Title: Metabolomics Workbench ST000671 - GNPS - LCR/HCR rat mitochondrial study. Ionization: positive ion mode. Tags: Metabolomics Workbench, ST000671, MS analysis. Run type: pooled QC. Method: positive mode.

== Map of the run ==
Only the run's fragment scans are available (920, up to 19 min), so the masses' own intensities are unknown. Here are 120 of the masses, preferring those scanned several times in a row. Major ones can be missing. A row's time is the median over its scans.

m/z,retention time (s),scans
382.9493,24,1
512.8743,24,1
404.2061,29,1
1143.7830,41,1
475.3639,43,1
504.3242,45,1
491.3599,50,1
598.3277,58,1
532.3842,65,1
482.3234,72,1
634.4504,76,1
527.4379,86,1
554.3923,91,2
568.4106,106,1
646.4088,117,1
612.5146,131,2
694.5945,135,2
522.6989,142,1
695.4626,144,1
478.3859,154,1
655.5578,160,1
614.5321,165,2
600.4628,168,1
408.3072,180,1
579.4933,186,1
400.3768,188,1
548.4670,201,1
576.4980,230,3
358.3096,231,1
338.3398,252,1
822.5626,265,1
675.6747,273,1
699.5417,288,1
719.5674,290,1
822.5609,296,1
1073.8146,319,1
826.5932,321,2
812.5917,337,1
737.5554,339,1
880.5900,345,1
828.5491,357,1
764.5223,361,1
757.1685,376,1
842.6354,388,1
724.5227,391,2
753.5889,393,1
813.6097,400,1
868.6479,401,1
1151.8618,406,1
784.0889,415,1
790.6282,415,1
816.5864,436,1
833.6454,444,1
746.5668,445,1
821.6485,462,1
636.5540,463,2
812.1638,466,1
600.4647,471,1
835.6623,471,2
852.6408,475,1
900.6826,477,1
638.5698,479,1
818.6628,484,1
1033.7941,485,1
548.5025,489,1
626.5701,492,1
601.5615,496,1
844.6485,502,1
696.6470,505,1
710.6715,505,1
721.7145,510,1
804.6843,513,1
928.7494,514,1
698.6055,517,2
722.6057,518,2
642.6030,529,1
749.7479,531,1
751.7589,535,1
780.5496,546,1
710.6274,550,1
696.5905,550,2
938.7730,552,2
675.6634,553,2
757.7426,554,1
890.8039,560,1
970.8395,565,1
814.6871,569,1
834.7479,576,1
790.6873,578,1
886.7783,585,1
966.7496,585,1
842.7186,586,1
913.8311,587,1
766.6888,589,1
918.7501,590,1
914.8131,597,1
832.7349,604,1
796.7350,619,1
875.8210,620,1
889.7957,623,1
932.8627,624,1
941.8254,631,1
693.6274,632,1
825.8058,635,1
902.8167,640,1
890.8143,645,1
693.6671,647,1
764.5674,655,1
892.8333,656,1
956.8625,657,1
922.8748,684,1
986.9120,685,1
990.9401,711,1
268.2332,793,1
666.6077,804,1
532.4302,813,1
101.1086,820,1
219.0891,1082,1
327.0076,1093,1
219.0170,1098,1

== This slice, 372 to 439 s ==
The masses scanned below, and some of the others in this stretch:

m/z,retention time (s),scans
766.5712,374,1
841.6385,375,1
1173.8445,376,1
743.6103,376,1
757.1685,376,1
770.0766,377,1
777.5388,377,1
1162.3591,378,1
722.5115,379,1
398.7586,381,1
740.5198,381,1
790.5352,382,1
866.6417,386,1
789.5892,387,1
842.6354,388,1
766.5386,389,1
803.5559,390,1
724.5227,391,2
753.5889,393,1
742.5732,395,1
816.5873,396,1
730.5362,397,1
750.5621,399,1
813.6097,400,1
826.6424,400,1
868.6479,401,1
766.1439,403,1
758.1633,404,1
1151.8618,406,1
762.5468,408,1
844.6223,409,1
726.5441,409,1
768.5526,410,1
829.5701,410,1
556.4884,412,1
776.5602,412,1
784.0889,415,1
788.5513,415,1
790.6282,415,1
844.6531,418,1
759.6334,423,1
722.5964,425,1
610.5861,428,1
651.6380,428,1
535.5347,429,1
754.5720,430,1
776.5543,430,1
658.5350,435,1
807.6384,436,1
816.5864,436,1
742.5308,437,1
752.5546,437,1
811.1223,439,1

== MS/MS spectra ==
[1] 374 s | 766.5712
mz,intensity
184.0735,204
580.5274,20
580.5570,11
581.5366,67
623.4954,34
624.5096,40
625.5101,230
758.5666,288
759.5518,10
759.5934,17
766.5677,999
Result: [M+H]+ of PC O-36:5, C44H80NO7P (rule-based lipid annotation).
Peak formulas, by exact mass: m/z 766.5677 precursor; m/z 624.5096 C37H71NO4P+; m/z 580.5274 C36H70NO4+; m/z 184.0735 C5H15NO4P+

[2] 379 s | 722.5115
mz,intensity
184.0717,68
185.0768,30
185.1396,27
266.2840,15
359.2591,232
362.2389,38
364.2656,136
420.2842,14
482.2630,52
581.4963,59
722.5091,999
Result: Ion formula C41H73NO7P+; adduct and structure open. Confidence 1.00. Likely class: Glycerophospholipids.
Peak formulas, by exact mass: m/z 722.5091 precursor; m/z 581.4963 C39H65O3+; m/z 364.2656 C25H34NO+; m/z 359.2591 C23H35O3+; m/z 266.2840 C18H36N+

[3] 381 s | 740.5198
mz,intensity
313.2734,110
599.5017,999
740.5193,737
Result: Ion formula C41H75NO8P+; adduct and structure open. Confidence 1.00. Likely class: Glycerophospholipids.
Peak formulas, by exact mass: m/z 740.5193 precursor; m/z 599.5017 C39H67O4+; m/z 313.2734 C19H37O3+

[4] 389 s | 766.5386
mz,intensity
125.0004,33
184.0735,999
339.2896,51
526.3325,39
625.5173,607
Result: Ion formula C43H77NO8P+; adduct and structure open. Confidence 1.00. Likely class: Glycerophospholipids.
Peak formulas, by exact mass: m/z 339.2896 C21H39O3+; m/z 184.0735 C5H15NO4P+

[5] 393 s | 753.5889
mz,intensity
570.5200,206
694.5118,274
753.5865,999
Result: [M+Na]+ of SM 36:1;O2, C41H83N2O6P. Confidence 0.95.
Peak formulas, by exact mass: m/z 753.5865 precursor; m/z 694.5118 C38H74NNaO6P+ loss of C3H9N

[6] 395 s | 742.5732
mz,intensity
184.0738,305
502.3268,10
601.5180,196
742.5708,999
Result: Lipid: PC O-34:3 (C42H80NO7P, [M+H]+).
Peak formulas, by exact mass: m/z 742.5708 precursor; m/z 601.5180 C39H69O4+; m/z 184.0738 C5H15NO4P+

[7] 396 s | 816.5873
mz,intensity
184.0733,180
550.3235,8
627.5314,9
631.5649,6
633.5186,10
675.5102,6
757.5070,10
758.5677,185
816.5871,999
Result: Lipid: PC O-40:8 (C48H82NO7P, [M+H]+).
Peak formulas, by exact mass: m/z 816.5871 precursor; m/z 627.5314 C41H71O4+; m/z 184.0733 C5H15NO4P+

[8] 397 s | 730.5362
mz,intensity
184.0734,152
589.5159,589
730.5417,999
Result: Ion formula C40H77NO8P+; adduct and structure open. Confidence 0.99. Likely class: Glycerophospholipids.
Peak formulas, by exact mass: m/z 730.5417 precursor; m/z 589.5159 C38H69O4+; m/z 184.0734 C5H15NO4P+

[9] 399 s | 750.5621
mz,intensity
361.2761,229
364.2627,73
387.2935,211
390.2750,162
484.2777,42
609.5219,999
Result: Best ion formula, uncertain: C40H81NO9P+. Confidence 0.73. Likely class: Glycerophospholipids.
Peak formulas, by exact mass: m/z 609.5219 C34H74O6P+; m/z 390.2750 C20H41NO4P+; m/z 387.2935 C28H37N+•

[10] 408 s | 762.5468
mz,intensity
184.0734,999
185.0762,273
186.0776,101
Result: Best ion formula, uncertain: C44H77NO7P+. Confidence 0.78. Likely class: Glycerophospholipids.
Peak formulas, by exact mass: m/z 184.0734 C5H15NO4P+

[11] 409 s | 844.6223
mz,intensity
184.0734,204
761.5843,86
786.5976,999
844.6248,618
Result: Likely formula C48H88NO7P ([M+Na]+, ion C48H88NNaO7P+). Confidence 0.81. Likely class: Glycerophospholipids.
Peak formulas, by exact mass: m/z 844.6248 precursor; m/z 786.5976 C48H83O6P+•

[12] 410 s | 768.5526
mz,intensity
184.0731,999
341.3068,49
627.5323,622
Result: Ion formula C43H79NO8P+; adduct and structure open. Confidence 0.99. Likely class: Glycerophospholipids.
Peak formulas, by exact mass: m/z 627.5323 C41H71O4+; m/z 341.3068 C21H41O3+; m/z 184.0731 C5H15NO4P+

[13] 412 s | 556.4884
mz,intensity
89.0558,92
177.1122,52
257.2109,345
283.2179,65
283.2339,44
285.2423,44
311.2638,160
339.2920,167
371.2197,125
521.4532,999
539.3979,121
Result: Likely formula C33H62O5 ([M+NH4]+, ion C33H66NO5+). Confidence 0.94. Likely class: Glycerolipids.
Peak formulas, by exact mass: m/z 521.4532 C33H61O4+ loss of H2O + NH3; m/z 339.2920 C21H39O3+; m/z 285.2423 C17H33O3+; m/z 257.2109 C15H29O3+

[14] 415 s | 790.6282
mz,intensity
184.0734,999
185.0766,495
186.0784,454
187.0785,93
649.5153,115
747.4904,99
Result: Lipid: PC 36:0 (C44H88NO8P, [M+H]+). Only the total of carbons and double bonds is known.
Peak formulas, by exact mass: m/z 649.5153 C36H74O7P+; m/z 184.0734 C5H15NO4P+

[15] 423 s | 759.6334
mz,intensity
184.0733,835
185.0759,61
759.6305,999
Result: Lipid: SM 38:1;O2 (C43H87N2O6P, [M+H]+).
Peak formulas, by exact mass: m/z 759.6305 precursor; m/z 184.0733 C5H15NO4P+

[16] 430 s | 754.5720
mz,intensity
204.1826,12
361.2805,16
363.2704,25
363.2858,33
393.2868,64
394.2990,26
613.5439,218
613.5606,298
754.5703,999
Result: Best ion formula, uncertain: C43H81NO7P+.

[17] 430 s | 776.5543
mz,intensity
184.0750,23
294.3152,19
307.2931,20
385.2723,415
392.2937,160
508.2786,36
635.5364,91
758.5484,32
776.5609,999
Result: Ion formula C45H79NO7P+; adduct and structure open. Confidence 1.00. Likely class: Glycerophospholipids.
Peak formulas, by exact mass: m/z 776.5609 precursor; m/z 758.5484 C45H77NO6P+ loss of H2O; m/z 508.2786 C27H43NO6P+; m/z 294.3152 C20H40N+; m/z 184.0750 C12H10NO+

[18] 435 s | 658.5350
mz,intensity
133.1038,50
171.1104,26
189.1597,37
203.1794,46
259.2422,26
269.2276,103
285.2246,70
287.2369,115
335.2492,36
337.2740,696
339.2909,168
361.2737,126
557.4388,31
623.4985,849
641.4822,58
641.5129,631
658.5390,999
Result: DG 18:2_20:4, C41H68O5, [M+NH4]+; diacylglycerol by its class-specific fragments.
Peak formulas, by exact mass: m/z 658.5390 precursor; m/z 641.5129 C41H69O5+ loss of NH3; m/z 361.2737 C23H37O3+; m/z 339.2909 C21H39O3+; m/z 337.2740 C21H37O3+; m/z 287.2369 C20H31O+; m/z 269.2276 C20H29+; m/z 203.1794 C15H23+

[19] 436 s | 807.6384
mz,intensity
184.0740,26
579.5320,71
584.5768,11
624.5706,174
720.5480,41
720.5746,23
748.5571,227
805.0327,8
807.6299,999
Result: [M+Na]+ of SM 40:2;O2, C45H89N2O6P. Confidence 0.96.
Peak formulas, by exact mass: m/z 807.6299 precursor; m/z 748.5571 C42H80NNaO6P+ loss of C3H9N; m/z 720.5746 C43H79NO5P+

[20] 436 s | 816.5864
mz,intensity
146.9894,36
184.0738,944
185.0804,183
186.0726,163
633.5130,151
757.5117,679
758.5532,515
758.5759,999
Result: Best ion formula, uncertain: C46H84NNaO7P+. Confidence 0.76. Likely class: Glycerophospholipids.
Peak formulas, by exact mass: m/z 757.5117 C43H75NaO7P+ loss of C3H9N; m/z 186.0726 C6H13NNaO4+; m/z 185.0804 C9H13O4+

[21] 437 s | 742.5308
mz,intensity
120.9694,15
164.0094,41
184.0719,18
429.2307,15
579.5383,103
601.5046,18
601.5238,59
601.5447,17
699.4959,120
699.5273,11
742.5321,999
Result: Ion formula C39H78NNaO8P+; adduct and structure open. Confidence 0.97. Likely class: Glycerophospholipids.
Peak formulas, by exact mass: m/z 742.5321 precursor; m/z 699.5273 C38H77NaO7P+ loss of HNCO; m/z 699.4959 C37H73NaO8P+ loss of C2H5N; m/z 579.5383 C37H71O4+; m/z 164.0094 C2H8NNaO4P+; m/z 120.9694 C2H2O4P+

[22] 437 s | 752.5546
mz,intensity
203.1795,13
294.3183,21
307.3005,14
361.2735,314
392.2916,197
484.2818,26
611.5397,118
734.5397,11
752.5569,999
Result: [M+H]+ of PE O-38:5, C43H78NO7P. Confidence 0.99.
Peak formulas, by exact mass: m/z 752.5569 precursor; m/z 611.5397 C41H71O3+; m/z 484.2818 C25H43NO6P+; m/z 392.2916 C20H43NO4P+; m/z 361.2735 C23H37O3+; m/z 307.3005 C21H39O+; m/z 203.1795 C15H23+

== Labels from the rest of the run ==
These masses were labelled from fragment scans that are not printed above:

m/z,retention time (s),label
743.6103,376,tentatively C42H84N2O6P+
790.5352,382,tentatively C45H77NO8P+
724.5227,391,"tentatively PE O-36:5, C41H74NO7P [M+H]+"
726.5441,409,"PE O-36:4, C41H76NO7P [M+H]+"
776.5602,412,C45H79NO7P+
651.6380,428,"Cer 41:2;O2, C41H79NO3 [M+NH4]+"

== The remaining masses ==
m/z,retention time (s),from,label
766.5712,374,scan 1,"PC O-36:5, C44H80NO7P [M+H]+"
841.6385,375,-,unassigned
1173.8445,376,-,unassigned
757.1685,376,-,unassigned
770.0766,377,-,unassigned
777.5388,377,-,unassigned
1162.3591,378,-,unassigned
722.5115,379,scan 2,C41H73NO7P+
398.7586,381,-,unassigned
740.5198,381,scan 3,C41H75NO8P+
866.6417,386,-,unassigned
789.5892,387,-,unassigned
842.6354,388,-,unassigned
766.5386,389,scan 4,C43H77NO8P+
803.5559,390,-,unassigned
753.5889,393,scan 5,"SM 36:1;O2, C41H83N2O6P [M+Na]+"
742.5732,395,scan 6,"PC O-34:3, C42H80NO7P [M+H]+"
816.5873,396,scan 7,"PC O-40:8, C48H82NO7P [M+H]+"
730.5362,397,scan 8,C40H77NO8P+
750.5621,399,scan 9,tentatively C40H81NO9P+
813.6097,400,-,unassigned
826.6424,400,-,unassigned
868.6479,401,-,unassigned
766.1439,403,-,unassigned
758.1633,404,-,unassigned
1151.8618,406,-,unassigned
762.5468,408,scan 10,tentatively C44H77NO7P+
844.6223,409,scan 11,probably C48H88NO7P [M+Na]+
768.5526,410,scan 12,C43H79NO8P+
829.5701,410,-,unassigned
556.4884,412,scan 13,probably C33H62O5 [M+NH4]+
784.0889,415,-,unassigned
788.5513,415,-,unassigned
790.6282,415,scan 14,"PC 36:0, C44H88NO8P [M+H]+"
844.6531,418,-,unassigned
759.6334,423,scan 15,"SM 38:1;O2, C43H87N2O6P [M+H]+"
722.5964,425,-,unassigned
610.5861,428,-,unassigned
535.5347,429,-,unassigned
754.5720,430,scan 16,tentatively C43H81NO7P+
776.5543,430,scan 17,C45H79NO7P+
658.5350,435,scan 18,"DG 18:2_20:4, C41H68O5 [M+NH4]+"
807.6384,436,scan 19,"SM 40:2;O2, C45H89N2O6P [M+Na]+"
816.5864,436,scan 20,tentatively C46H84NNaO7P+
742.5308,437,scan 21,C39H78NNaO8P+
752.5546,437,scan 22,"PE O-38:5, C43H78NO7P [M+H]+"
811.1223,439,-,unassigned